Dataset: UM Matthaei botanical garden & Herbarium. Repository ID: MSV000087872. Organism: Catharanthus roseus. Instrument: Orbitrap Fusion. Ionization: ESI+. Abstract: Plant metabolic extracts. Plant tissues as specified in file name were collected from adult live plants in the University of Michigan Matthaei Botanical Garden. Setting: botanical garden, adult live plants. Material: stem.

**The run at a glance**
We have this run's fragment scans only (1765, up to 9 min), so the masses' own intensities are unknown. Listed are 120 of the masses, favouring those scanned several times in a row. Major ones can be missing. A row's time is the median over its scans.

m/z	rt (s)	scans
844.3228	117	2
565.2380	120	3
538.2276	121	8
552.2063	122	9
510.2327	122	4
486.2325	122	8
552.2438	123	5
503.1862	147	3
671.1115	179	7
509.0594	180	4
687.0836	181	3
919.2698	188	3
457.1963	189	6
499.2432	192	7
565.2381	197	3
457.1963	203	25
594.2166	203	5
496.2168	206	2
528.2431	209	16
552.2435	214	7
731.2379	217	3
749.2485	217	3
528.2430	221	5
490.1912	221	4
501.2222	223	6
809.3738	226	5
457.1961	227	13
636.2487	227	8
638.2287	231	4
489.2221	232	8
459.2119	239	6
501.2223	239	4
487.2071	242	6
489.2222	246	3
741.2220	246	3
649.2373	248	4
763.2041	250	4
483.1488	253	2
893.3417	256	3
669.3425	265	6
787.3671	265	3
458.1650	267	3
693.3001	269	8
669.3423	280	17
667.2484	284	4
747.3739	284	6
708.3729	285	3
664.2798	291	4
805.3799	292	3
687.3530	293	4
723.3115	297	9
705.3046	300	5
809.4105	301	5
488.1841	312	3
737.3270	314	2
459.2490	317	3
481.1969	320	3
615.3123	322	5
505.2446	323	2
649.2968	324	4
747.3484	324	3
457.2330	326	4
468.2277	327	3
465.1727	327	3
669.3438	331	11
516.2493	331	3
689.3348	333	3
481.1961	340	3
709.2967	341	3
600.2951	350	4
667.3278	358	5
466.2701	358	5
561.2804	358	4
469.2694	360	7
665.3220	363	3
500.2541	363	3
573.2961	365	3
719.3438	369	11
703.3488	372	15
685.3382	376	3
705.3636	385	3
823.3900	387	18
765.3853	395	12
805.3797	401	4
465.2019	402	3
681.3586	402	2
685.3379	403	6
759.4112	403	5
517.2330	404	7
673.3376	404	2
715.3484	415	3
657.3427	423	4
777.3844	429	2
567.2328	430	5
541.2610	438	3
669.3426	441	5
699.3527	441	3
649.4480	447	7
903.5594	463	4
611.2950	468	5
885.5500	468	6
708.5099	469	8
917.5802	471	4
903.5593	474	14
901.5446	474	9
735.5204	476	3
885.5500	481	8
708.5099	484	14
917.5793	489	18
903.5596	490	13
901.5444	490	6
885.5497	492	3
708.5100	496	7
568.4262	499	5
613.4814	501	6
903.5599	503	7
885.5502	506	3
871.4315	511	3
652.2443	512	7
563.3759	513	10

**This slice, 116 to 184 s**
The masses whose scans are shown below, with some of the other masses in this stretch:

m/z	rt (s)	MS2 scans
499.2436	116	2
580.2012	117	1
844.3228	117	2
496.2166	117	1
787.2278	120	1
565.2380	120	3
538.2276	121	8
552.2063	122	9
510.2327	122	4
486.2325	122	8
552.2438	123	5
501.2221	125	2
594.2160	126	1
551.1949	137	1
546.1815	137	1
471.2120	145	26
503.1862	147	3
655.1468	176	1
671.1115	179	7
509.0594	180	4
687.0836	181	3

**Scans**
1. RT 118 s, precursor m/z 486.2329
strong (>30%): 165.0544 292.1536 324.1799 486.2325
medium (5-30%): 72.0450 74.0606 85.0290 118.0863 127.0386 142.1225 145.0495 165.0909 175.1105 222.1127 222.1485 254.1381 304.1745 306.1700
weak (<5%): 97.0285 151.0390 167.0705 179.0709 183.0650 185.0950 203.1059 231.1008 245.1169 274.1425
Likely formula C23H35NO10 ([M+H]+, ion C23H36NO10+).
Peak assignments: m/z 486.2325 C23H36NO10+ precursor; m/z 324.1799 C17H26NO5+; m/z 306.1700 C17H24NO4+; m/z 304.1745 C14H26NO6+; m/z 292.1536 C16H22NO4+; m/z 254.1381 C13H20NO4+; m/z 231.1008 C14H15O3+; m/z 222.1485 C13H20NO2+; m/z 222.1127 C12H16NO3+; m/z 203.1059 C13H15O2+; m/z 165.0909 C10H13O2+; m/z 165.0544 C9H9O3+; m/z 151.0390 C8H7O3+; m/z 145.0495 C6H9O4+; m/z 142.1225 C8H16NO+; m/z 127.0386 C6H7O3+; m/z 118.0863 C5H12NO2+; m/z 85.0290 C4H5O2+; m/z 74.0606 C3H8NO+; m/z 72.0450 C3H6NO+

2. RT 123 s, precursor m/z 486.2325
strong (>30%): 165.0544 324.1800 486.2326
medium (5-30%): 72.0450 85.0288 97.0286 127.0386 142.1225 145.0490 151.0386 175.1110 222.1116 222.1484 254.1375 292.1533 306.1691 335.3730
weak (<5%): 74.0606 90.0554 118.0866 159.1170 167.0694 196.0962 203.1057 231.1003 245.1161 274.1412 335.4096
Likely formula C23H35NO10 ([M+H]+, ion C23H36NO10+).
Peak assignments: m/z 486.2326 C23H36NO10+ precursor; m/z 324.1800 C17H26NO5+; m/z 306.1691 C17H24NO4+; m/z 292.1533 C16H22NO4+; m/z 222.1484 C13H20NO2+; m/z 222.1116 C12H16NO3+; m/z 196.0962 C10H14NO3+; m/z 175.1110 C12H15O+; m/z 167.0694 C9H11O3+; m/z 165.0544 C9H9O3+; m/z 151.0386 C8H7O3+; m/z 145.0490 C6H9O4+; m/z 142.1225 C8H16NO+; m/z 127.0386 C6H7O3+; m/z 118.0866 C5H12NO2+; m/z 97.0286 C5H5O2+; m/z 85.0288 C4H5O2+; m/z 74.0606 C3H8NO+; m/z 72.0450 C3H6NO+

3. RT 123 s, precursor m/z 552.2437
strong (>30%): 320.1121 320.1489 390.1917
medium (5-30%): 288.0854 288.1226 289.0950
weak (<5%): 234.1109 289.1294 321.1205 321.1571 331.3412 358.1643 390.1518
Tentative composition C27H38NO11+. Class: Prenol lipids.
Peak assignments: m/z 390.1917 C21H28NO6+; m/z 320.1489 C17H22NO5+; m/z 320.1121 C16H18NO6+; m/z 288.1226 C16H18NO4+; m/z 288.0854 C15H14NO5+

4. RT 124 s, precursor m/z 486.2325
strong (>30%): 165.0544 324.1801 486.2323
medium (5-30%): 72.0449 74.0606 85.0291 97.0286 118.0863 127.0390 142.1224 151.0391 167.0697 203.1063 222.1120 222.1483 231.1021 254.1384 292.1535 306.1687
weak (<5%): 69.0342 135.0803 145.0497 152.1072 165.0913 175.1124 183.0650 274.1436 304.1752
Likely formula C23H35NO10 ([M+H]+, ion C23H36NO10+).
Peak assignments: m/z 486.2323 C23H36NO10+ precursor; m/z 324.1801 C17H26NO5+; m/z 306.1687 C17H24NO4+; m/z 304.1752 C14H26NO6+; m/z 292.1535 C16H22NO4+; m/z 254.1384 C13H20NO4+; m/z 231.1021 C14H15O3+; m/z 222.1483 C13H20NO2+; m/z 222.1120 C12H16NO3+; m/z 203.1063 C13H15O2+; m/z 183.0650 C9H11O4+; m/z 167.0697 C9H11O3+; m/z 165.0913 C10H13O2+; m/z 165.0544 C9H9O3+; m/z 151.0391 C8H7O3+; m/z 145.0497 C6H9O4+; m/z 142.1224 C8H16NO+; m/z 135.0803 C9H11O+; m/z 127.0390 C6H7O3+; m/z 118.0863 C5H12NO2+; m/z 97.0286 C5H5O2+; m/z 85.0291 C4H5O2+; m/z 74.0606 C3H8NO+; m/z 72.0449 C3H6NO+

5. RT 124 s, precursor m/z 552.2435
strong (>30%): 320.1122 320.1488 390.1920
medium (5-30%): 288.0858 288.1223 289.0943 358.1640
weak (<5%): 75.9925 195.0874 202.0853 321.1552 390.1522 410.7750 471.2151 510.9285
Neutral losses: C6H10O5 to 390.1920. Ranked ion formulas (unconfirmed): C27H38NO11+, score 0.68. If C27H38NO11+: assigned product ions: 390.1920 C21H28NO6+, 358.1640 C20H24NO5+, 320.1488 C17H22NO5+, 320.1122 C16H18NO6+, 288.1223 C16H18NO4+, 288.0858 C15H14NO5+, 195.0874 C7H15O6+.

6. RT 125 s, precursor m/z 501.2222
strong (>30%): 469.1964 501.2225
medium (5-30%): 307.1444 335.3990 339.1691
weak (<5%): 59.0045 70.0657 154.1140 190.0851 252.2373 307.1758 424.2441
The ion is C26H33N2O8+. A better scan would help confirm this.
Peak assignments: m/z 501.2225 C26H33N2O8+ precursor; m/z 469.1964 C25H29N2O7+; m/z 339.1691 C20H23N2O3+; m/z 307.1758 C14H27O7+; m/z 307.1444 C19H19N2O2+; m/z 70.0657 C4H8N+

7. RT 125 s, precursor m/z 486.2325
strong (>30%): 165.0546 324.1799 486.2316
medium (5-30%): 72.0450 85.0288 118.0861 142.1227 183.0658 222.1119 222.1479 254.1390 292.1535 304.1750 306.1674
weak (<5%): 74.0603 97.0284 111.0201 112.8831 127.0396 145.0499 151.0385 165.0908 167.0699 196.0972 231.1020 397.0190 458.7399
Likely formula C23H35NO10 ([M+H]+, ion C23H36NO10+).
Peak assignments: m/z 486.2316 C23H36NO10+ precursor; m/z 324.1799 C17H26NO5+; m/z 304.1750 C14H26NO6+; m/z 292.1535 C16H22NO4+; m/z 254.1390 C13H20NO4+; m/z 222.1479 C13H20NO2+; m/z 222.1119 C12H16NO3+; m/z 196.0972 C10H14NO3+; m/z 183.0658 C9H11O4+; m/z 167.0699 C9H11O3+; m/z 165.0908 C10H13O2+; m/z 165.0546 C9H9O3+; m/z 142.1227 C8H16NO+; m/z 127.0396 C6H7O3+; m/z 118.0861 C5H12NO2+; m/z 85.0288 C4H5O2+; m/z 72.0450 C3H6NO+

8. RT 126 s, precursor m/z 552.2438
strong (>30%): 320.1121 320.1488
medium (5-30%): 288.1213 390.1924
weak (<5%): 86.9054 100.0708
Tentative composition C27H38NO11+. This ion alone may not settle the call.
Peak assignments: m/z 390.1924 C21H28NO6+; m/z 320.1488 C17H22NO5+; m/z 320.1121 C16H18NO6+

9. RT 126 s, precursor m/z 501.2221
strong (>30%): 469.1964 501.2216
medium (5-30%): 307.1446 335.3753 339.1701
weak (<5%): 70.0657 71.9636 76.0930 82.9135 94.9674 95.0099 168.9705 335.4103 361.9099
The ion is C26H33N2O8+. A better scan would help confirm this.
Peak assignments: m/z 501.2216 C26H33N2O8+ precursor; m/z 469.1964 C25H29N2O7+; m/z 339.1701 C20H23N2O3+; m/z 307.1446 C19H19N2O2+; m/z 70.0657 C4H8N+

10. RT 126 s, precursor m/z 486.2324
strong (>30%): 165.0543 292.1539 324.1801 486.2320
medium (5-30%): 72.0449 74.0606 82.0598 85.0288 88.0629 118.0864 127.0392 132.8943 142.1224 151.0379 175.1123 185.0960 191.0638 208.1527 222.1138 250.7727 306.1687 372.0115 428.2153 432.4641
Likely formula C23H35NO10 ([M+H]+, ion C23H36NO10+).
Peak assignments: m/z 486.2320 C23H36NO10+ precursor; m/z 324.1801 C17H26NO5+; m/z 306.1687 C17H24NO4+; m/z 292.1539 C16H22NO4+; m/z 222.1138 C12H16NO3+; m/z 185.0960 C13H13O+; m/z 175.1123 C12H15O+; m/z 165.0543 C9H9O3+; m/z 142.1224 C8H16NO+; m/z 127.0392 C6H7O3+; m/z 118.0864 C5H12NO2+; m/z 85.0288 C4H5O2+; m/z 74.0606 C3H8NO+; m/z 72.0449 C3H6NO+

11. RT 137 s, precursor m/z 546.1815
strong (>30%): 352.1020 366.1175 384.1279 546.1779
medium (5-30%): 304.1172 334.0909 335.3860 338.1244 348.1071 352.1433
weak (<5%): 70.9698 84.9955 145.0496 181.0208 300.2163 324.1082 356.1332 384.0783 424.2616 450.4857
Neutral losses: C6H10O5 to 384.1279, C6H12O6 to 366.1175. Ranked ion formulas (unconfirmed): C23H32NO14+, score 0.84. If C23H32NO14+: assigned product ions: 384.1279 C17H22NO9+, 384.0783 C12H18NO13+, 366.1175 C17H20NO8+, 352.1020 C16H18NO8+, 348.1071 C17H18NO7+, 338.1244 C16H20NO7+, 334.0909 C16H16NO7+, 304.1172 C16H18NO5+.

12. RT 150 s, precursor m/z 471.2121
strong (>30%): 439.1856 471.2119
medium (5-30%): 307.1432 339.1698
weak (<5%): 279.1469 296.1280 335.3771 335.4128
Likely formula C25H30N2O7 ([M+H]+, ion C25H31N2O7+).
Ranked candidates for C25H30N2O7 [M+H]+: CC=C1CN2CCC34C(=C(C(=O)OC)C1CC23)Nc1c(OC2OCC(O)C(O)C2O)cccc14 0.16; other 0.84
Peak assignments: m/z 471.2119 C25H31N2O7+ precursor; m/z 439.1856 C24H27N2O6+; m/z 339.1698 C20H23N2O3+; m/z 307.1432 C19H19N2O2+

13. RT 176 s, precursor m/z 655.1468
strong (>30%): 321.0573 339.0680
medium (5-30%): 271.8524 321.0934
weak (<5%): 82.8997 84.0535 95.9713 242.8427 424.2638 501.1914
Tentative composition C26H32NaO18+.
Peak assignments: m/z 339.0680 C13H16NaO9+; m/z 321.0934 C14H18NaO7+; m/z 321.0573 C13H14NaO8+

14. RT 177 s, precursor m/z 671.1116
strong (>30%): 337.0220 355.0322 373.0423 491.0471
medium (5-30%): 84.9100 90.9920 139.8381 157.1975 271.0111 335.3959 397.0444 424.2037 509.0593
Neutral losses: C6H10O5 to 509.0593, C6H12O6 to 491.0471.

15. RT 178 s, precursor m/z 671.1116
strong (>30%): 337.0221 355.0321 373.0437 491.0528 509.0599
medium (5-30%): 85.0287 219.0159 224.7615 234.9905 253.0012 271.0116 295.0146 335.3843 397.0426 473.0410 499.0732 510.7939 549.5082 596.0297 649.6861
Neutral losses: C6H10O5 to 509.0599. By mass alone: 85.0287 C4H5O2+.

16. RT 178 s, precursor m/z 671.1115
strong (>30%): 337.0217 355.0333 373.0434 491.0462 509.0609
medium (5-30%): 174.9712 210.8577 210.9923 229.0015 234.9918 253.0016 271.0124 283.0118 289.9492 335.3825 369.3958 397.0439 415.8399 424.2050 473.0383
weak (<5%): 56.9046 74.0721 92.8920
Neutral losses: C6H10O5 to 509.0609, C6H12O6 to 491.0462.

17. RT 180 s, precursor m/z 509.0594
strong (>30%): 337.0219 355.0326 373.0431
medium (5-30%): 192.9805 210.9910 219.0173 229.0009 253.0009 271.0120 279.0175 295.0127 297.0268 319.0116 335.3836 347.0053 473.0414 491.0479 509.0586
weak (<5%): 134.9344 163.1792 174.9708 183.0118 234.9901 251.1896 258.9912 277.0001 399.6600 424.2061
Neutral losses: H2O to 491.0479. Ranked ion formulas (unconfirmed): C18H21O15S+, score 0.48.

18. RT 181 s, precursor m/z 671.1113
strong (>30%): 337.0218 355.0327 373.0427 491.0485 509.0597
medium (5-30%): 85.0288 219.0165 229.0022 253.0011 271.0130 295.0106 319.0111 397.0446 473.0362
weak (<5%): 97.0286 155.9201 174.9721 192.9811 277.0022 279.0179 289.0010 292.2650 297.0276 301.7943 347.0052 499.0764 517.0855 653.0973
Neutral losses: C6H10O5 to 509.0597, C6H12O6 to 491.0485. By mass alone: 85.0288 C4H5O2+.

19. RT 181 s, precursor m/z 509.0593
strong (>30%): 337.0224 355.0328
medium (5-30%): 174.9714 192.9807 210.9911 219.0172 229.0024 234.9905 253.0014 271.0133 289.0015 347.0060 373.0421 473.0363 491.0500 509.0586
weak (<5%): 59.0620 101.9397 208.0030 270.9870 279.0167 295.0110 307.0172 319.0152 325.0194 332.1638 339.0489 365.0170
Neutral losses: H2O to 491.0500. Ranked ion formulas (unconfirmed): C18H21O15S+, score 0.14.

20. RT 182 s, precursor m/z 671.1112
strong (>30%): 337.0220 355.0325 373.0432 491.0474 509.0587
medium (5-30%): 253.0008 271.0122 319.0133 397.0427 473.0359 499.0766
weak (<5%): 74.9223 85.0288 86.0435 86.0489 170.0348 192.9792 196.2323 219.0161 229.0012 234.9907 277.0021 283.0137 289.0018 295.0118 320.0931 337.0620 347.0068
Neutral losses: C6H10O5 to 509.0587, C6H12O6 to 491.0474.

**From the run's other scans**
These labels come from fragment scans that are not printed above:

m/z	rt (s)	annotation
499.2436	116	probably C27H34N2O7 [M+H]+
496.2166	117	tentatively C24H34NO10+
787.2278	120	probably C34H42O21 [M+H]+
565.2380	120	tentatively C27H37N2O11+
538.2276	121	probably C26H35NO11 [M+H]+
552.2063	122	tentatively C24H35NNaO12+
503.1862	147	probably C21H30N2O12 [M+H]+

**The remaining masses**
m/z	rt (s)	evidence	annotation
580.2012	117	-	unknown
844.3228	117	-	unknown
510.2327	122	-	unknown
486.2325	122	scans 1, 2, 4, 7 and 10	probably C23H35NO10 [M+H]+
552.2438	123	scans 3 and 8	tentatively C27H38NO11+
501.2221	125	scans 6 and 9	probably C26H33N2O8+
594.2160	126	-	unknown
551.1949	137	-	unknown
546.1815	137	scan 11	unknown
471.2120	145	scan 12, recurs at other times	probably C25H30N2O7 [M+H]+ (perhaps background, or a peak's tail)
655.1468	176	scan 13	tentatively C26H32NaO18+
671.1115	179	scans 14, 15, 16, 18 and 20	unknown
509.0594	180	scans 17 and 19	unknown
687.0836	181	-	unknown